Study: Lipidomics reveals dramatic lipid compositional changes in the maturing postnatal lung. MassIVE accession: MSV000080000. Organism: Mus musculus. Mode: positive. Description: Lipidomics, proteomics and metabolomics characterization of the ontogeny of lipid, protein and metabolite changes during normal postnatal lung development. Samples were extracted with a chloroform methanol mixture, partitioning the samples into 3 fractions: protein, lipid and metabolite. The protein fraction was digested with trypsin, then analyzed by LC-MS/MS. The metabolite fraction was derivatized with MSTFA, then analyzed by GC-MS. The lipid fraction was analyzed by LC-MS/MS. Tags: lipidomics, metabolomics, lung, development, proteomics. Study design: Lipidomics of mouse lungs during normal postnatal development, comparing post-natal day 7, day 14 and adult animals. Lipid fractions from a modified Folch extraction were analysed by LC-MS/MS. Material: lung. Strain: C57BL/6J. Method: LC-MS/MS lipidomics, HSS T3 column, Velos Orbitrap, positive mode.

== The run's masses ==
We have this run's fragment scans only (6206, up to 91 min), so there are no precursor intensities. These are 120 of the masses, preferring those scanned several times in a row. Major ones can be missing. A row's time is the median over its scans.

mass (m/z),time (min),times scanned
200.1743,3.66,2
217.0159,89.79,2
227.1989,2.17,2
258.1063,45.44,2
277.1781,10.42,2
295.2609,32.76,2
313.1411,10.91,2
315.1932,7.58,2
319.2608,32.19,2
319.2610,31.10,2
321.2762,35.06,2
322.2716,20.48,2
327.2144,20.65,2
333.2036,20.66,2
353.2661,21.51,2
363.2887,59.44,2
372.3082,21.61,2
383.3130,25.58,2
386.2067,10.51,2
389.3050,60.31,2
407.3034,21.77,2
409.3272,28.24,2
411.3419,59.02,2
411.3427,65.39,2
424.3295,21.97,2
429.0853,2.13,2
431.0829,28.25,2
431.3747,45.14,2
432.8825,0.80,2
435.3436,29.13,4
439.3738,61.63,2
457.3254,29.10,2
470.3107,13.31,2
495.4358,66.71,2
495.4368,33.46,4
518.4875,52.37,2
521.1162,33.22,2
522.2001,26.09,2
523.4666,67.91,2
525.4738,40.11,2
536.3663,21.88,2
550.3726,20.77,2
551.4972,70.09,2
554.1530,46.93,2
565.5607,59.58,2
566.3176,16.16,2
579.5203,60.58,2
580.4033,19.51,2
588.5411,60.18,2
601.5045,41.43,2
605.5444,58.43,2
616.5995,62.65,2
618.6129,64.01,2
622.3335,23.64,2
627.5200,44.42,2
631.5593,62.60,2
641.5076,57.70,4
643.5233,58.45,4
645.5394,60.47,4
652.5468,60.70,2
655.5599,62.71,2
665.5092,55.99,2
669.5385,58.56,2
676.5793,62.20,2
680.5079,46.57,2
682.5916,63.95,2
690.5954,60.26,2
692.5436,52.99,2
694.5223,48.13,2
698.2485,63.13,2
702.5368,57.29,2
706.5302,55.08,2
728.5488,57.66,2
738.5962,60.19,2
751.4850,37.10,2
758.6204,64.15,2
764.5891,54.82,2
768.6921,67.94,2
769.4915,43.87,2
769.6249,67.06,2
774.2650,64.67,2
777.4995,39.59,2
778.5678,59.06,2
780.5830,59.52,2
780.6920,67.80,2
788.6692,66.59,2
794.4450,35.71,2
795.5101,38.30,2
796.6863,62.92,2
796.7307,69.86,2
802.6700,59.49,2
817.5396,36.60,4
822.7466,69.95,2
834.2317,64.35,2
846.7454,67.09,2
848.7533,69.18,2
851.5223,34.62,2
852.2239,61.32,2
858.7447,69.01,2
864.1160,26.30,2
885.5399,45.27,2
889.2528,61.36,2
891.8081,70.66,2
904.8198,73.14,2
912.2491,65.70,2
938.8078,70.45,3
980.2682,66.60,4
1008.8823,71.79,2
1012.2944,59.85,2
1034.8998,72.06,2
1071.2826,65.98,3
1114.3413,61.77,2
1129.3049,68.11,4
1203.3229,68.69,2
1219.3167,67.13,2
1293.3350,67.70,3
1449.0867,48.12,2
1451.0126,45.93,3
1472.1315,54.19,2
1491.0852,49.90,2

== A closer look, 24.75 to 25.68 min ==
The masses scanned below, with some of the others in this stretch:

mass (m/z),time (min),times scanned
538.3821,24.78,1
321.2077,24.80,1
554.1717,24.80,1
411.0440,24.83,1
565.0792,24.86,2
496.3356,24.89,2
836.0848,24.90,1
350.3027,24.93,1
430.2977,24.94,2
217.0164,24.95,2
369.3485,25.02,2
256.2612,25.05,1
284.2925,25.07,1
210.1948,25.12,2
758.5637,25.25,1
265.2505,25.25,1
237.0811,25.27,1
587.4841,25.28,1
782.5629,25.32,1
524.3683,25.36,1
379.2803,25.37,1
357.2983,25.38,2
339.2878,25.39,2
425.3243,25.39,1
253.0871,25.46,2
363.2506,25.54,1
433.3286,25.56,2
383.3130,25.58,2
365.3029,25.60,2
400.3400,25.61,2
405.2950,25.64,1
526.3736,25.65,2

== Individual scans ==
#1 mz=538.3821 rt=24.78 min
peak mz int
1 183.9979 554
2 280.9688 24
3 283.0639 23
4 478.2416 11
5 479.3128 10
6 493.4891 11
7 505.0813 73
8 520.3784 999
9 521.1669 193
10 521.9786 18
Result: Ion formula probably C27H57NO7P+. A better scan would help confirm this.

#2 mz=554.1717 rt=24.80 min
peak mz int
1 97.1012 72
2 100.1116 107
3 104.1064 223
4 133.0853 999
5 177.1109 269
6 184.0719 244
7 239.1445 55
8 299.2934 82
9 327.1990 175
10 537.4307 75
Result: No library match. No formula scored well. Low-mass fragments fit 133.0853 C6H13O3+, 104.1064 C5H14NO+, 100.1116 C6H14N+, 97.1012 C7H13+.

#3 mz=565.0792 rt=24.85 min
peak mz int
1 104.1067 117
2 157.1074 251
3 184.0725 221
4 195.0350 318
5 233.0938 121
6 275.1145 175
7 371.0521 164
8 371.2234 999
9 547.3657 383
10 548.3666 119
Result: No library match. No formula scored well. Low-mass fragments fit 104.1067 C5H14NO+.

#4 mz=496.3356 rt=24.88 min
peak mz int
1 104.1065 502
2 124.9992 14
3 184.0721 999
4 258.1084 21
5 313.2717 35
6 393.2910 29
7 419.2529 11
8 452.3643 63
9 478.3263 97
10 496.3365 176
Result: Level 3: LPC 16:0 | C24H50NO7P | [M+H]+.
Annotated peaks: 104.1065 C5H14NO+ | 184.0721 C5H15NO4P+ | 478.3263 C24H49NO6P+ (H2O lost) | 496.3365 precursor

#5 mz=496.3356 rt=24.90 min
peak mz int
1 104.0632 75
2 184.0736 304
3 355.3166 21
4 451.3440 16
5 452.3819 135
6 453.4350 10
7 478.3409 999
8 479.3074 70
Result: Ion formula probably C24H51NO7P+. Much of the strong signal is not assigned to this ion.

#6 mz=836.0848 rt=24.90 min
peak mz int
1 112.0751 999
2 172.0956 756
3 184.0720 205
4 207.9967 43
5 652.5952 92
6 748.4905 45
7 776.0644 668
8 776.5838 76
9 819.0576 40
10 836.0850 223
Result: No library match. No formula scored well. Neutral losses: C2H4O2 to 776.0644. Low-mass fragments fit 112.0751 C6H10NO+.

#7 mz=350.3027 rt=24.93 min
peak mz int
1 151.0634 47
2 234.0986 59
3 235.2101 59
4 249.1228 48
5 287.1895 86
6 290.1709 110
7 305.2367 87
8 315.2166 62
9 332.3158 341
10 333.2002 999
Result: Ion formula probably C22H40NO2+. Much of the strong signal is not assigned to this ion.

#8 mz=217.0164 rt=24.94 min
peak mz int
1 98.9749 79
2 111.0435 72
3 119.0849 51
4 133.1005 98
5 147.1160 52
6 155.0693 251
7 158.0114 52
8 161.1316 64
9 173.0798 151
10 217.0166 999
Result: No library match. No formula scored well. Low-mass fragments fit 111.0435 C6H7O2+.

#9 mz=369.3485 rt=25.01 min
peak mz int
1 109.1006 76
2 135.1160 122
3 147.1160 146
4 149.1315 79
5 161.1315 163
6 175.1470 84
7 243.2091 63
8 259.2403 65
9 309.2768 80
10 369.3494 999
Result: The ion is C27H45+. Class: Steroids and steroid derivatives.
Annotated peaks: 109.1006 C8H13+ | 135.1160 C10H15+ | 147.1160 C11H15+ | 149.1315 C11H17+ | 161.1315 C12H17+ | 175.1470 C13H19+ (C14H26 lost) | 243.2091 C18H27+ (C9H18 lost) | 259.2403 C19H31+ (C8H14 lost) | 369.3494 precursor

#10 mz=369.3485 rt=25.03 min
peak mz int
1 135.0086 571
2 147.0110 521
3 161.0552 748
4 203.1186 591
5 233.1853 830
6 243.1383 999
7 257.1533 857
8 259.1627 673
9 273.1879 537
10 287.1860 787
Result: The ion is C27H45+. A better scan would help confirm this. Much of the strong signal is not assigned to this ion.

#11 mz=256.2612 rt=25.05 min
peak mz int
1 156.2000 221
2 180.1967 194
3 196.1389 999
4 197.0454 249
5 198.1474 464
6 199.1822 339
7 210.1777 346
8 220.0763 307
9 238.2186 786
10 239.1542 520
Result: Ion formula probably C16H34NO+. Much of the strong signal is not assigned to this ion.

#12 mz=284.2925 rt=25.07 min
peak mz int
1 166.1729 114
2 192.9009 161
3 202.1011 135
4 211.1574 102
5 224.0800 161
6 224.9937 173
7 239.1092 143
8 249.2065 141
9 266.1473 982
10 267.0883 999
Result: Ion formula probably C18H38NO+. Much of the strong signal is not assigned to this ion.

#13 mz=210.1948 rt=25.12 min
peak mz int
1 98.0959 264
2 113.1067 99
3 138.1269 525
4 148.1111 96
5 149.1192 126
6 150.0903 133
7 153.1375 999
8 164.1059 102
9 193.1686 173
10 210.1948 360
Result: Likely formula C12H23N3 ([M+H]+, ion C12H24N3+).
Annotated peaks: 98.0959 C6H12N+ (C6H12N2 lost) | 113.1067 C6H13N2+ (C6H11N lost) | 138.1269 C9H16N+ (C3H8N2 lost) | 149.1192 C10H15N+• | 153.1375 C9H17N2+ (C3H7N lost) | 193.1686 C12H21N2+ (NH3 lost) | 210.1948 precursor

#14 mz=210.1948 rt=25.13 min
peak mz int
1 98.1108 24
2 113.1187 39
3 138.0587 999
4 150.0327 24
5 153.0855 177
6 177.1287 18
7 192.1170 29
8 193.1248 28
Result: The ion is C12H24N3+. A better scan would help confirm this. Much of the strong signal is not assigned to this ion.

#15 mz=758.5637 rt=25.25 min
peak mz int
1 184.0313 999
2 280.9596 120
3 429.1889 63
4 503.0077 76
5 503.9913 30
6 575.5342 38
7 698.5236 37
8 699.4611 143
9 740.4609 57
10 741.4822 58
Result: Ion formula probably C42H81NO8P+. A better scan would help confirm this.

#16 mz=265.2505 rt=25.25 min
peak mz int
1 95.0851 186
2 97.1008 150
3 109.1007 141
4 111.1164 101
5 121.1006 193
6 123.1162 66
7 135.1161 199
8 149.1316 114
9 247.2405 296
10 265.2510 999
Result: The ion is C18H33O+. Class: Fatty Acyls.
Annotated peaks: 95.0851 C7H11+ (C11H22O lost) | 97.1008 C7H13+ (C11H20O lost) | 109.1007 C8H13+ (C10H20O lost) | 111.1164 C8H15+ (C10H18O lost) | 121.1006 C9H13+ (C9H20O lost) | 123.1162 C9H15+ (C9H18O lost) | 135.1161 C10H15+ (C8H18O lost) | 149.1316 C11H17+ (C7H16O lost) | 247.2405 C18H31+ (H2O lost) | 265.2510 precursor

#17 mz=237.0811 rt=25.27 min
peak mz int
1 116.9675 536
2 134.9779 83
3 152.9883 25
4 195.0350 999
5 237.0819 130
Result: Likely inorganic or metal-containing ion.

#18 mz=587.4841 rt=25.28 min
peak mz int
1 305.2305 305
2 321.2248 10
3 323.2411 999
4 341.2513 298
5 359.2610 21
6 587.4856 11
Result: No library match. Tentative formulas, best first: C35H63N4O3+, score 0.13.

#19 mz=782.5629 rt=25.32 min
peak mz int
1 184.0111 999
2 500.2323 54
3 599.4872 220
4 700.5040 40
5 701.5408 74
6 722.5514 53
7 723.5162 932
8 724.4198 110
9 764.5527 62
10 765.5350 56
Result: Ion formula probably C44H81NO8P+.
Annotated peaks: 701.5408 C40H78O7P+ (C4H3NO lost) | 723.5162 C41H74NO7P+• | 764.5527 C44H79NO7P+ (H2O lost) | 765.5350 C44H78O8P+ (NH3 lost)

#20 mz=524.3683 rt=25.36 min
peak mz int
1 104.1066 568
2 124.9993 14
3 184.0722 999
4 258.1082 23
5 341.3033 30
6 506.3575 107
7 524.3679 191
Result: lysophosphatidylcholine; LPC 18:0; C26H54NO7P; [M+H]+.
Annotated peaks: 104.1066 C5H14NO+ | 184.0722 C5H15NO4P+ | 506.3575 C26H53NO6P+ (H2O lost) | 524.3679 precursor

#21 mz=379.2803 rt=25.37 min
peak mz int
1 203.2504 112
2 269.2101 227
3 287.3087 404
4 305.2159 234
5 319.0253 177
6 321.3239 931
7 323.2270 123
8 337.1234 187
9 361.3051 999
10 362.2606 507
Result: The ion is C21H40NaO4+. Another ion of the same compound would help confirm this.

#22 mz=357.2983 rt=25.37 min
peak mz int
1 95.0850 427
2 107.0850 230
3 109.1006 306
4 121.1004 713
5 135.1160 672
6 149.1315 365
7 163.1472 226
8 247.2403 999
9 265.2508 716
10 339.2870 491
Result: C21H40O4, seen as [M+H]+: MG 18:1. Double-bond position and branching are not determined. Class: monoacylglycerol.
Annotated peaks: 95.0850 C7H11+ | 107.0850 C8H11+ | 109.1006 C8H13+ | 121.1004 C9H13+ | 135.1160 C10H15+ | 149.1315 C11H17+ | 163.1472 C12H19+ | 247.2403 C18H31+ | 265.2508 C18H33O+ (C3H8O3 lost) | 339.2870 C21H39O3+ (H2O lost)

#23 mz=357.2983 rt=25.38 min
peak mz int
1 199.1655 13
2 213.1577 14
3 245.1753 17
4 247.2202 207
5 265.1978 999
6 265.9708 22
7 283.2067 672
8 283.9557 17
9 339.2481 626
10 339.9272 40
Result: The ion is C21H41O4+. A better scan would help confirm this. Much of the strong signal is not assigned to this ion.

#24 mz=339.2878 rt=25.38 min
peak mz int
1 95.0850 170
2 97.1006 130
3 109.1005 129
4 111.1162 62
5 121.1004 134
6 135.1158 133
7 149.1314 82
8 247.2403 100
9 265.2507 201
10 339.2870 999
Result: The ion is C21H39O3+.
Annotated peaks: 95.0850 C7H11+ | 97.1006 C7H13+ | 109.1005 C8H13+ | 111.1162 C8H15+ | 121.1004 C9H13+ | 135.1158 C10H15+ | 149.1314 C11H17+ (C10H22O3 lost) | 247.2403 C18H31+ (C3H8O3 lost) | 265.2507 C18H33O+ (C3H6O2 lost) | 339.2870 precursor

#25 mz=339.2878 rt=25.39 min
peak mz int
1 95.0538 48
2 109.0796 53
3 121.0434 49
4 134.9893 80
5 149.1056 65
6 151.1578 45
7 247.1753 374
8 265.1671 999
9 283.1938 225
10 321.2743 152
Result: The ion is C21H39O3+. A better scan would help confirm this. Much of the strong signal is not assigned to this ion.

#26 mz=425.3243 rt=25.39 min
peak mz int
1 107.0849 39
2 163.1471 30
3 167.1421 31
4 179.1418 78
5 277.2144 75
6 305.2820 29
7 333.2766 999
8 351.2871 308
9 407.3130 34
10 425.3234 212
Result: Likely formula C25H44O5 ([M+H]+, ion C25H45O5+). Class: Fatty Acyls.
Annotated peaks: 179.1418 C12H19O+ | 277.2144 C18H29O2+ (C7H16O3 lost) | 333.2766 C22H37O2+ (C3H8O3 lost) | 351.2871 C22H39O3+ (C3H6O2 lost) | 425.3234 precursor
Structure candidates for C25H44O5 [M+H]+, most likely first: CCCCCc1oc(CCCCCCCCCCC(=O)OCC(O)CO)c(C)c1C (in silico): 0.16 | CCCCCc1oc(CCCCCCCCCCC(=O)OC(CO)CO)c(C)c1C (in silico): 0.05 | other: 0.79

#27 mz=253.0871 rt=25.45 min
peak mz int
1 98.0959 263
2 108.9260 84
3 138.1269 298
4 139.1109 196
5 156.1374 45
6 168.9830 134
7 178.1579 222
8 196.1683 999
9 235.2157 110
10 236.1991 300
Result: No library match. No formula scored well.

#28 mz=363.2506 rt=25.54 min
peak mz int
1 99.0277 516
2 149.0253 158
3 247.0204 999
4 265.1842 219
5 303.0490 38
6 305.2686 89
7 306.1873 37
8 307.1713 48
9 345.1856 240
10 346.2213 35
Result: Ion formula probably C22H35O4+. A better scan would help confirm this. Much of the strong signal is not assigned to this ion.

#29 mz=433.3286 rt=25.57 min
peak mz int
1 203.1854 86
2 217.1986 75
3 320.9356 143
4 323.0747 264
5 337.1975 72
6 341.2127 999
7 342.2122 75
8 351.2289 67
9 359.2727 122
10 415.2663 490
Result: Ion formula probably C27H45O4+. A better scan would help confirm this. Much of the strong signal is not assigned to this ion.

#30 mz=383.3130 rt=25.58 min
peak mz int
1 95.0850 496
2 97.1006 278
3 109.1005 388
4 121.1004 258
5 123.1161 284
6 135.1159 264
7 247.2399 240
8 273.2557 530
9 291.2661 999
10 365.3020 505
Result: A weak lead: MG 20:2, C23H42O4, [M+H]+.
Annotated peaks: 95.0850 C7H11+ | 97.1006 C7H13+ | 109.1005 C8H13+ | 121.1004 C9H13+ | 123.1161 C9H15+ | 135.1159 C10H15+ | 247.2399 C18H31+ (C5H12O4 lost) | 273.2557 C20H33+ | 291.2661 C20H35O+ (C3H8O3 lost) | 365.3020 C23H41O3+ (H2O lost)

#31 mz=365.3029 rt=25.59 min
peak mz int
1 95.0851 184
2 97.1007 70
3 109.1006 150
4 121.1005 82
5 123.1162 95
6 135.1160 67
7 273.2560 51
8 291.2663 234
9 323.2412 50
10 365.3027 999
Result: The ion is C23H41O3+. Class: Glycerolipids.
Annotated peaks: 95.0851 C7H11+ | 97.1007 C7H13+ | 109.1006 C8H13+ | 121.1005 C9H13+ | 123.1162 C9H15+ | 135.1160 C10H15+ | 273.2560 C20H33+ (C3H8O3 lost) | 291.2663 C20H35O+ (C3H6O2 lost) | 365.3027 precursor

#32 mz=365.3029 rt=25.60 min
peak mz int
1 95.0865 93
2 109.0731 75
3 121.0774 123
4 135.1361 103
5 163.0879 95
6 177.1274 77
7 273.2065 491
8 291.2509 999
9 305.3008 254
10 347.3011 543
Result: The ion is C23H41O3+. A better scan would help confirm this. Much of the strong signal is not assigned to this ion.

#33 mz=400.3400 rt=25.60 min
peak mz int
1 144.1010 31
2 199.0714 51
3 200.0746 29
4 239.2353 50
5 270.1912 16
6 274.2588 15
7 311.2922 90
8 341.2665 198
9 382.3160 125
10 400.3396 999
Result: The ion is C23H46NO4+.
Annotated peaks: 144.1010 C7H14NO2+ | 239.2353 C16H31O+ (C7H15NO3 lost) | 311.2922 C20H39O2+ (C3H7NO2 lost) | 341.2665 C20H37O4+ (C3H9N lost) | 400.3396 precursor

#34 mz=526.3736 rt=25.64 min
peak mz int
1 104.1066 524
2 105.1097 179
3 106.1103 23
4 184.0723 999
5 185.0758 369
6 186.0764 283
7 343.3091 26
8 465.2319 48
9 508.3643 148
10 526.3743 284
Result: Ion formula probably C26H55NO7P+. The selected precursor is its M+2 isotope peak.

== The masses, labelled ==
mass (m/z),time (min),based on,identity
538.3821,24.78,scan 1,tentatively C27H57NO7P+
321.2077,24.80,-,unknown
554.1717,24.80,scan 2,unknown
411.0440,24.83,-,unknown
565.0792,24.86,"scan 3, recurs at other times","unknown (perhaps background, or a peak's tail)"
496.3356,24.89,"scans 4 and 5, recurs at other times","LPC 16:0, C24H50NO7P [M+H]+ (perhaps background, or a peak's tail)"
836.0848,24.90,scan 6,unknown
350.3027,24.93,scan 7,tentatively C22H40NO2+ (the spectrum may be mixed)
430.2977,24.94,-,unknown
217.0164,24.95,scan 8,unknown
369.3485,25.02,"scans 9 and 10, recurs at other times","C27H45+ (perhaps background, or a peak's tail)"
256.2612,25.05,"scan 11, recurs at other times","tentatively C16H34NO+ (the spectrum may be mixed) (perhaps background, or a peak's tail)"
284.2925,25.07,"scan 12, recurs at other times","tentatively C18H38NO+ (the spectrum may be mixed) (perhaps background, or a peak's tail)"
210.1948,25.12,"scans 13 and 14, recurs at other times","probably C12H23N3 [M+H]+ (perhaps background, or a peak's tail)"
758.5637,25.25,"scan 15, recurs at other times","tentatively C42H81NO8P+ (perhaps background, or a peak's tail)"
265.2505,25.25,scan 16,C18H33O+
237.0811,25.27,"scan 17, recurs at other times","probably an inorganic or metal-containing ion (perhaps background, or a peak's tail)"
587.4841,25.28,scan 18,unknown
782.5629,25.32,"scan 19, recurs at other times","tentatively C44H81NO8P+ (perhaps background, or a peak's tail)"
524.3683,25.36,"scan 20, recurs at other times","LPC 18:0, C26H54NO7P [M+H]+ (perhaps background, or a peak's tail)"
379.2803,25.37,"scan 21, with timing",probably [M+Na]+ of the molecule that gives 357.2983 (putatively MG 18:1)
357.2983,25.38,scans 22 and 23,"putatively MG 18:1, C21H40O4 [M+H]+"
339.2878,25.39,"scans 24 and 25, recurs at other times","C21H39O3+ (perhaps background, or a peak's tail)"
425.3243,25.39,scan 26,probably C25H44O5 [M+H]+
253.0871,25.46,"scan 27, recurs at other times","unknown (perhaps background, or a peak's tail)"
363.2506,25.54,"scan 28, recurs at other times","tentatively C22H35O4+ (the spectrum may be mixed) (perhaps background, or a peak's tail)"
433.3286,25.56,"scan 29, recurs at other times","tentatively C27H45O4+ (the spectrum may be mixed) (perhaps background, or a peak's tail)"
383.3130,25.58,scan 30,"tentatively MG 20:2, C23H42O4 [M+H]+"
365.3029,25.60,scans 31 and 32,C23H41O3+
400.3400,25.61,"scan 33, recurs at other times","C23H46NO4+ (perhaps background, or a peak's tail)"
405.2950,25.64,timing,probably [M+Na]+ of the molecule that gives 383.3130 (tentatively MG 20:2)
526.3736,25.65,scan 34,perhaps an isotope peak of C26H55NO7P+

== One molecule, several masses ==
- At 25.38 min, 2 masses probably come from one molecule, putatively MG 18:1 (C21H40O4): 357.2983 [M+H]+ and 379.2803 [M+Na]+.
- At 25.58 min, 2 masses probably come from one molecule, tentatively MG 20:2 (C23H42O4): 383.3130 [M+H]+ and 405.2950 [M+Na]+.